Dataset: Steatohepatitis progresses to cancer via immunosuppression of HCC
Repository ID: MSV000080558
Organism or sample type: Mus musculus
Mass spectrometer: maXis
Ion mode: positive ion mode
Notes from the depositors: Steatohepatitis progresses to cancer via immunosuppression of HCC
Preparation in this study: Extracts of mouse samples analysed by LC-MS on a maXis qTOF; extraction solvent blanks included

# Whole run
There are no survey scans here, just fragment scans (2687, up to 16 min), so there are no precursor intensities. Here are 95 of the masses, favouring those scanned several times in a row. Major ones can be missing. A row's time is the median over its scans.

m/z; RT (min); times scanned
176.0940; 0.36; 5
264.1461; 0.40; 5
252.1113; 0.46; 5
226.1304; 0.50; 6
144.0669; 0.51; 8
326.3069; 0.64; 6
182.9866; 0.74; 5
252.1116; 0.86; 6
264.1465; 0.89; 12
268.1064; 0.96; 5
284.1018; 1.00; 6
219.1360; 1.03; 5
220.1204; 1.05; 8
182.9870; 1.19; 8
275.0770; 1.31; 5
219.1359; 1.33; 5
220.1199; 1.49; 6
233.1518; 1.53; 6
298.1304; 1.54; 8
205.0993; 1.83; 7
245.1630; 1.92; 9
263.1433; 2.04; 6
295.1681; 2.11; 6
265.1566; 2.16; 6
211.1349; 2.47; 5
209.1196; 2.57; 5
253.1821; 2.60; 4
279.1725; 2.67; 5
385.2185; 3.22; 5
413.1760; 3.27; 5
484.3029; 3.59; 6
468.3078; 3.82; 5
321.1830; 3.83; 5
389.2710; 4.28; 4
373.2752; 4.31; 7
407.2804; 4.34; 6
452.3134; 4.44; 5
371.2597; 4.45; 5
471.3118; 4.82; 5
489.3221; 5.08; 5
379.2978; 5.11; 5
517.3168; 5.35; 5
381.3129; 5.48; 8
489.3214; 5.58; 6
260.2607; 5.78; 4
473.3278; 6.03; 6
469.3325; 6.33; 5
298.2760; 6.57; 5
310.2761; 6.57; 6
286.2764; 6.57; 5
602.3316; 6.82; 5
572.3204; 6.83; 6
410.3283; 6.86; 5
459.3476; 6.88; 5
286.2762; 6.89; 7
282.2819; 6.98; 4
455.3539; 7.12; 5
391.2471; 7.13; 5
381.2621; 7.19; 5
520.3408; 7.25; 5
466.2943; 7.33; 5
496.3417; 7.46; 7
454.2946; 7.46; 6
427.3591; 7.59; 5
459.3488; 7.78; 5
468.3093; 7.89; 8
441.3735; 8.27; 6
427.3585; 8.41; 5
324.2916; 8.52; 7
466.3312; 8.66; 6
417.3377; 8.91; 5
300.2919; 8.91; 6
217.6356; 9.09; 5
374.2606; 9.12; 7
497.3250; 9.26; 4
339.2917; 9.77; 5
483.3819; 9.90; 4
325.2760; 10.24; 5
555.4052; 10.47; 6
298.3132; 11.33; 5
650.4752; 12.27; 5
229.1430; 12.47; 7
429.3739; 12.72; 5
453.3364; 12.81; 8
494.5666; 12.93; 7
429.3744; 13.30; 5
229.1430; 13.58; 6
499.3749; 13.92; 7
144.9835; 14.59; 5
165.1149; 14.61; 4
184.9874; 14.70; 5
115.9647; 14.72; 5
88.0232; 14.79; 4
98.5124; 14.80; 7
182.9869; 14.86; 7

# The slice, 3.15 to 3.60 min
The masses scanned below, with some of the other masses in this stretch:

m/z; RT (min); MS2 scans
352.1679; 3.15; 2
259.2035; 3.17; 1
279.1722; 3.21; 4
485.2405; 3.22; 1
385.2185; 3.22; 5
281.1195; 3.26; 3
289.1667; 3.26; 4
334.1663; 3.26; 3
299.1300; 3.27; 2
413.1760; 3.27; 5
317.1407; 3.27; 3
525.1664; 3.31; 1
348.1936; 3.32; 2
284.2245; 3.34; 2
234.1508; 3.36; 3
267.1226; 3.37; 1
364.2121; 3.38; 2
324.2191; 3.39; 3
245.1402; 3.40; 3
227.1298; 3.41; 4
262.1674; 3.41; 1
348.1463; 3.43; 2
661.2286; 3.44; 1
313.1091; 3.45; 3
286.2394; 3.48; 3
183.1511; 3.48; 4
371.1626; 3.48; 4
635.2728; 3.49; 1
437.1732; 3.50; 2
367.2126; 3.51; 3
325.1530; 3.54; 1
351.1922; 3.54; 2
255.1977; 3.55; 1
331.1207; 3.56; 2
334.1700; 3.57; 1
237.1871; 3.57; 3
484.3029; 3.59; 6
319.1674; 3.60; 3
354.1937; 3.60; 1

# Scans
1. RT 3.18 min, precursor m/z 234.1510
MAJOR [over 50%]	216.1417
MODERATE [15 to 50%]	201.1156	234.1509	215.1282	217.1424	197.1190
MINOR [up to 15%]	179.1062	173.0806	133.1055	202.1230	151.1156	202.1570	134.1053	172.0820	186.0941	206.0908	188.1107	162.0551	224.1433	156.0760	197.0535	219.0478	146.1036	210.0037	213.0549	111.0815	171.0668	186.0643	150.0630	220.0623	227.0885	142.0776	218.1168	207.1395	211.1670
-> Tentative composition C14H20NO2+.

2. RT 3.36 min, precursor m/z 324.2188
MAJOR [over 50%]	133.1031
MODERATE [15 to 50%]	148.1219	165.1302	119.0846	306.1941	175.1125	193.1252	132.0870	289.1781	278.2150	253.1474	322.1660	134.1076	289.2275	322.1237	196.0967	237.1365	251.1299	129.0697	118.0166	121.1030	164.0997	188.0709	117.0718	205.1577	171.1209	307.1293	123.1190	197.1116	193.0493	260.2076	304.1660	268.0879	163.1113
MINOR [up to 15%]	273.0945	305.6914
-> Mass differences fit CH2O2 to 278.2150. Fragments with one fitting formula: 121.1030 C9H13+. No confident formula. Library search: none.

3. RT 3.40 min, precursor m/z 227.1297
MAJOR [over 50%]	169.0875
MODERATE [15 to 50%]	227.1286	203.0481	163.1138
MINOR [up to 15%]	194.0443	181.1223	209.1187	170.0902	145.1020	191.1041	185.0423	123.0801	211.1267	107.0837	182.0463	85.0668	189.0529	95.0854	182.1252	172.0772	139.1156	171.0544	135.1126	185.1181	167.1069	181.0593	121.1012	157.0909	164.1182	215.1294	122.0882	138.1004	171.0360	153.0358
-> Tentative composition C12H19O4+.
Fragment ions:
227.1286 C12H19O4+ (precursor)
209.1187 C12H17O3+ loss of H2O
181.1223 C11H17O2+ loss of CH2O2
169.0875 C9H13O3+ loss of C3H6O
163.1138 C11H15O+ loss of CH2O2 + H2O
145.1020 C11H13+
123.0801 C8H11O+

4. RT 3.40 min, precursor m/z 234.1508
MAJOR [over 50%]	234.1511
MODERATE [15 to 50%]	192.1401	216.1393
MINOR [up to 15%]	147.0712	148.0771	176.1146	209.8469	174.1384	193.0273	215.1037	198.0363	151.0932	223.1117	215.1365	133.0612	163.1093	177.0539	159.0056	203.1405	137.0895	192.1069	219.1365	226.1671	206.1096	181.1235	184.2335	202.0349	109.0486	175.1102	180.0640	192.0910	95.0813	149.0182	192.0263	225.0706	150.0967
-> Tentative composition C14H20NO2+.

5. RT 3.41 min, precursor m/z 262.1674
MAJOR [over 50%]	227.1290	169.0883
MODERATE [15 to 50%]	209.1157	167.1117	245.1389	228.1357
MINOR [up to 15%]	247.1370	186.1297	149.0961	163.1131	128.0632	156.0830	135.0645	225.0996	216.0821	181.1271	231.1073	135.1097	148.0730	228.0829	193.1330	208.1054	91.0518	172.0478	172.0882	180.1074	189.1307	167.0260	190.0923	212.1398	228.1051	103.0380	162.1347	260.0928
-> Tentative composition C12H24NO5+. A better scan would help confirm this.

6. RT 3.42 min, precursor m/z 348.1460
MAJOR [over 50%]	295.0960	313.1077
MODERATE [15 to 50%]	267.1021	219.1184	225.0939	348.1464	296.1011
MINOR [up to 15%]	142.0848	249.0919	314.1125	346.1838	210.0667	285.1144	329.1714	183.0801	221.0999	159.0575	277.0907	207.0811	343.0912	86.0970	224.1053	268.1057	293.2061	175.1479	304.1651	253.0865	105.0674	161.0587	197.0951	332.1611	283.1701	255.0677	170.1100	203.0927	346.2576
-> Tentative composition C18H22NO6+.
Fragment ions:
348.1464 C18H22NO6+ (precursor)
313.1077 C18H17O5+ loss of H2O + NH3
295.0960 C18H15O4+ loss of 2 H2O + NH3
285.1144 C17H17O4+ loss of CH5NO2
267.1021 C17H15O3+
255.0677 C15H11O4+
253.0865 C16H13O3+
249.0919 C17H13O2+
225.0939 C15H13O2+
219.1184 C17H15+
207.0811 C15H11O+
203.0927 C9H15O5+
197.0951 C14H13O+
183.0801 C13H11O+
175.1479 C13H19+

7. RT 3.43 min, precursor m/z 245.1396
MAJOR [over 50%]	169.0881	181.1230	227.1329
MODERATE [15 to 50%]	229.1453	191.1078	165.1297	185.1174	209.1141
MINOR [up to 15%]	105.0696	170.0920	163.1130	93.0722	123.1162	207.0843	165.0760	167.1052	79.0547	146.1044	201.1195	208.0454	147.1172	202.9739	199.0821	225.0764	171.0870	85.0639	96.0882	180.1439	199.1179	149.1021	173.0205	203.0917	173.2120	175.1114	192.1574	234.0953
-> Tentative composition C12H21O5+.
Fragment ions:
203.0917 C9H15O5+ loss of C3H6
191.1078 C12H15O2+ loss of 3 H2O
185.1174 C10H17O3+ loss of C2H4O2
181.1230 C11H17O2+ loss of CH2O2 + H2O
169.0881 C9H13O3+ loss of C3H8O2
165.0760 C6H13O5+ loss of C6H8
163.1130 C11H15O+
147.1172 C11H15+
123.1162 C9H15+
105.0696 C8H9+
85.0639 C5H9O+
79.0547 C6H7+

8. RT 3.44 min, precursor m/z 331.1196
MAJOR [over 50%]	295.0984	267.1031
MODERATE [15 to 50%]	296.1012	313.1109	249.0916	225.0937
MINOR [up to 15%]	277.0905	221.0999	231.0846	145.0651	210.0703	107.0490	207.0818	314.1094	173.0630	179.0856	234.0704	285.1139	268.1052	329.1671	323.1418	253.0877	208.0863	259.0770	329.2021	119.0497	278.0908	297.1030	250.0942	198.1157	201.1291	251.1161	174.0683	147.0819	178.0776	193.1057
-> Likely formula C18H18O6 ([M+H]+, ion C18H19O6+).
Fragment ions:
313.1109 C18H17O5+ loss of H2O
295.0984 C18H15O4+ loss of 2 H2O
285.1139 C17H17O4+ loss of CH2O2
267.1031 C17H15O3+ loss of CH2O2 + H2O
249.0916 C17H13O2+
225.0937 C15H13O2+
207.0818 C15H11O+
179.0856 C14H11+
145.0651 C10H9O+
107.0490 C7H7O+
Chance of each structure for C18H18O6 [M+H]+:
O=C(O)CCc1ccc(O)c(-c2cc(CCC(=O)O)ccc2O)c1 0.25
O=C(O)CCc1ccc(Oc2cc(CCC(=O)O)ccc2O)cc1 0.08
something else 0.67

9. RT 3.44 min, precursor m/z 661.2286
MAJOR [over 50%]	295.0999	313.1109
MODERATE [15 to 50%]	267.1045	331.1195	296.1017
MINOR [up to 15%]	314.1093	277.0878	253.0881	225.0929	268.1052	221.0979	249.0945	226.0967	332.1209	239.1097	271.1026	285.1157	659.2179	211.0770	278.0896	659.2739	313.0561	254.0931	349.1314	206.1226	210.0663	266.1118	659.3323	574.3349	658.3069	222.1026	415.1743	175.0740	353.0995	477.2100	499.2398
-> Tentative composition C36H37O12+.
Fragment ions:
331.1195 C18H19O6+
313.1109 C18H17O5+
295.0999 C18H15O4+
277.0878 C18H13O3+
267.1045 C17H15O3+
253.0881 C16H13O3+
225.0929 C15H13O2+
221.0979 C16H13O+

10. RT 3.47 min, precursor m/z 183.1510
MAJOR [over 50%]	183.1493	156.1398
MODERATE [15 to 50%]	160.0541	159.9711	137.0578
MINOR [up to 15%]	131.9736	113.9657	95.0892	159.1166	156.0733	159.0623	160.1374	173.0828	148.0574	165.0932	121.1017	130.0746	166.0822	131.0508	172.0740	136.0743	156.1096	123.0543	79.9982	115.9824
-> Likely formula C10H18N2O ([M+H]+, ion C10H19N2O+). A better scan would help confirm this.
Fragment ions:
183.1493 C10H19N2O+ (precursor)
156.1398 C9H18NO+ loss of HCN
121.1017 C9H13+ loss of CH6N2O

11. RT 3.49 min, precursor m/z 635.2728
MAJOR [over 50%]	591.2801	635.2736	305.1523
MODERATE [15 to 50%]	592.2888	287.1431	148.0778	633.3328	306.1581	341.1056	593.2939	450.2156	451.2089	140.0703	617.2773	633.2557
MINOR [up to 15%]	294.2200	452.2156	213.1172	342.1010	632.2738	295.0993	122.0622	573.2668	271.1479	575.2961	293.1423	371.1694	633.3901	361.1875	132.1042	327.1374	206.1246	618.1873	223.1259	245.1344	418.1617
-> Tentative composition C33H39N4O9+. A better scan would help confirm this.
Fragment ions:
635.2736 C33H39N4O9+ (precursor)
591.2801 C32H39N4O7+ loss of CO2
452.2156 C32H26N3+
451.2089 C22H31N2O8+
418.1617 C20H24N3O7+
294.2200 C16H28N3O2+
287.1431 C21H19O+
271.1479 C21H19+
245.1344 C19H17+
140.0703 C7H10NO2+

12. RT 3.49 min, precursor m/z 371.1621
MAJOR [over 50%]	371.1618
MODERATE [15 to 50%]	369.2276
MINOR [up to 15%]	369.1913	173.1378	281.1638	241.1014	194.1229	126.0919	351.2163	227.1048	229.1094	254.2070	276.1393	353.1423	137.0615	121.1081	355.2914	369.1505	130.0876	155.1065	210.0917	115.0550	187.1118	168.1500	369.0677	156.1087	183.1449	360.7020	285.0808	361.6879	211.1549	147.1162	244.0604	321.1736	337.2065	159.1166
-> Fragments with one fitting formula: 115.0550 C9H7+. No confident formula. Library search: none.

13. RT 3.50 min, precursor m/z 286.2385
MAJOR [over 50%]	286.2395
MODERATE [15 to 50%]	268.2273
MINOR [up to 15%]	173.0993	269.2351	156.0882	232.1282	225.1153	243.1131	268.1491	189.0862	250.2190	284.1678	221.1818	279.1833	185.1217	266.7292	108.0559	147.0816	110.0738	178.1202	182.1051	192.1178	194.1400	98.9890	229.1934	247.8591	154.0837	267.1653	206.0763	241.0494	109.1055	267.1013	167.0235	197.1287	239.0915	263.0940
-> Tentative composition C16H32NO3+.

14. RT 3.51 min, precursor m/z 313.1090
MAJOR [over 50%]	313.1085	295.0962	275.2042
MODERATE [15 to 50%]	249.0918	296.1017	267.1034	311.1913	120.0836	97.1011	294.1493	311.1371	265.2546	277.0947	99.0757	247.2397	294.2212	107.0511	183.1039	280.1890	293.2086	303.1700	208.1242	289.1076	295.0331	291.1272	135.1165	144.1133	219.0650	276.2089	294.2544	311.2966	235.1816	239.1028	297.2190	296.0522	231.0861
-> Tentative composition C18H17O5+.

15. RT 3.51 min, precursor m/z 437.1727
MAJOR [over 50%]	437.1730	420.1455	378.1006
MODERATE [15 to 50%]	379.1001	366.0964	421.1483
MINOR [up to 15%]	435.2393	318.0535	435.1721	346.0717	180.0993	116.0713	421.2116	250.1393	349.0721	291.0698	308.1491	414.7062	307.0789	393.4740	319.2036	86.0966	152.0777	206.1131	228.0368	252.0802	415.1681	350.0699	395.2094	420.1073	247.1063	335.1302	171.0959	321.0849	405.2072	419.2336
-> Mass differences fit NH3 to 420.1455, C3H9N to 378.1006. Fragments with one fitting formula: 116.0713 C5H10NO2+, 86.0966 C5H12N+. No confident formula. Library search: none.

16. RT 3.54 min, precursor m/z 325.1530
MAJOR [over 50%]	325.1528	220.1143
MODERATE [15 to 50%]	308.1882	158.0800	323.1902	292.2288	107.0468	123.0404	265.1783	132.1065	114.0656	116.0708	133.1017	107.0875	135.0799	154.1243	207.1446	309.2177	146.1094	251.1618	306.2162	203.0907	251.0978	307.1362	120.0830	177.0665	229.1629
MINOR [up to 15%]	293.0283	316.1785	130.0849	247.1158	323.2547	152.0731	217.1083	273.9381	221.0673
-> Fragments with one fitting formula: 154.1243 C9H16NO+, 133.1017 C10H13+, 116.0708 C5H10NO2+, 114.0656 C4H8N3O+. No confident formula. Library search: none.

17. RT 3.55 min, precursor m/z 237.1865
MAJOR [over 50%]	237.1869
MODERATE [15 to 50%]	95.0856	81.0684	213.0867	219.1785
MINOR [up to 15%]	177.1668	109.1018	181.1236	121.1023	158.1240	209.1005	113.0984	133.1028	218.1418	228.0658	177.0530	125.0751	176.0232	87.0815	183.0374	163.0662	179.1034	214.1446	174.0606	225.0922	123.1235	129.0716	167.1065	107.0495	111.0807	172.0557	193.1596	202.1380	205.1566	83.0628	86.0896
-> Tentative composition C15H25O2+.

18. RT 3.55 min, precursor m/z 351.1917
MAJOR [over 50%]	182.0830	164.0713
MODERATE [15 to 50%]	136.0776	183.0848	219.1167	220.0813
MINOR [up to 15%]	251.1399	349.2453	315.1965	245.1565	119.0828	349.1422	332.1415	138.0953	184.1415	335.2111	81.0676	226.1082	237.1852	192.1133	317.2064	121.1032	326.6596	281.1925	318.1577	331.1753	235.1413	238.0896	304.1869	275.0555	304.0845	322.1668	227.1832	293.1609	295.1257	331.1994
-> Likely formula C18H26N2O5 ([M+H]+, ion C18H27N2O5+). A better scan would help confirm this.
Fragment ions:
322.1668 C17H24NO5+ loss of CH3N
251.1399 C13H19N2O3+
245.1565 C16H21O2+
237.1852 C15H25O2+
226.1082 C11H16NO4+
219.1167 C17H15+
182.0830 C9H12NO3+
164.0713 C9H10NO2+
136.0776 C8H10NO+
119.0828 C4H11N2O2+

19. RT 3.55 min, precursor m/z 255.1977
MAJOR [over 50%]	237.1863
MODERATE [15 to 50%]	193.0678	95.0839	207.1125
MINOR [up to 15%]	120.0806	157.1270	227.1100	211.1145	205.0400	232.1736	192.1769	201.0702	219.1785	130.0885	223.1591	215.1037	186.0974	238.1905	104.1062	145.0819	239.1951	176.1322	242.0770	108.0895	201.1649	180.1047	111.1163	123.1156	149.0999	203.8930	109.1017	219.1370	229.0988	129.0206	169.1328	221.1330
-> Mass differences fit H2O to 237.1863. Fragments with one fitting formula: 109.1017 C8H13+. No confident formula. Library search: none.

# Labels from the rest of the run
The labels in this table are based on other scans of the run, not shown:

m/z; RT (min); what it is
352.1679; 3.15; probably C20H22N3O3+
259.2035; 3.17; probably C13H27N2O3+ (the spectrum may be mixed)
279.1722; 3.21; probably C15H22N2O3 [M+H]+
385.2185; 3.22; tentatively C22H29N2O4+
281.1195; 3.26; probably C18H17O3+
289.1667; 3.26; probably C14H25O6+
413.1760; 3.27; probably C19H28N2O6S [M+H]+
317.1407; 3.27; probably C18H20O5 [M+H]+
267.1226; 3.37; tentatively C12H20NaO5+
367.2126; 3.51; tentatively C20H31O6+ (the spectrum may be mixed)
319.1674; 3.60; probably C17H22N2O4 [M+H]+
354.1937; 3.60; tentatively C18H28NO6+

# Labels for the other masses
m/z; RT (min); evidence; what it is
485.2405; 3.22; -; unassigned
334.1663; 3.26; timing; probably [M+NH4]+ of the molecule that gives 317.1407 (C18H20O5)
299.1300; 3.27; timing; probably [M+H-H2O]+ of the molecule that gives 317.1407 (C18H20O5)
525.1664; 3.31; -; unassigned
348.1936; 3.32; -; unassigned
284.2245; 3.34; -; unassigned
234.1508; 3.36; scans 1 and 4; tentatively C14H20NO2+
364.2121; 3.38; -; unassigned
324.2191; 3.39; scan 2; unassigned
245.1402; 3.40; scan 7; tentatively C12H21O5+
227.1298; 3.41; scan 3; tentatively C12H19O4+
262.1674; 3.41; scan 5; tentatively C12H24NO5+
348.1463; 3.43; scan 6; tentatively C18H22NO6+
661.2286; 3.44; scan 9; tentatively C36H37O12+
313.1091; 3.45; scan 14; tentatively C18H17O5+
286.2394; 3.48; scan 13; tentatively C16H32NO3+
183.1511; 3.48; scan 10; probably C10H18N2O [M+H]+
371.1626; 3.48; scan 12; unassigned
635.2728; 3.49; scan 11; tentatively C33H39N4O9+
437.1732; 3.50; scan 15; unassigned
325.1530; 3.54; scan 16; unassigned
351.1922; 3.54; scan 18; probably C18H26N2O5 [M+H]+
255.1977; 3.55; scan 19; unassigned
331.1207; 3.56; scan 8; probably C18H18O6 [M+H]+
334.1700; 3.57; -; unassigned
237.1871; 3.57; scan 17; tentatively C15H25O2+
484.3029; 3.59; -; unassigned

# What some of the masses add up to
- At 3.27 min, 3 masses probably come from one molecule, C18H20O5: 317.1407 [M+H]+, 334.1663 [M+NH4]+ and 299.1300 [M+H-H2O]+.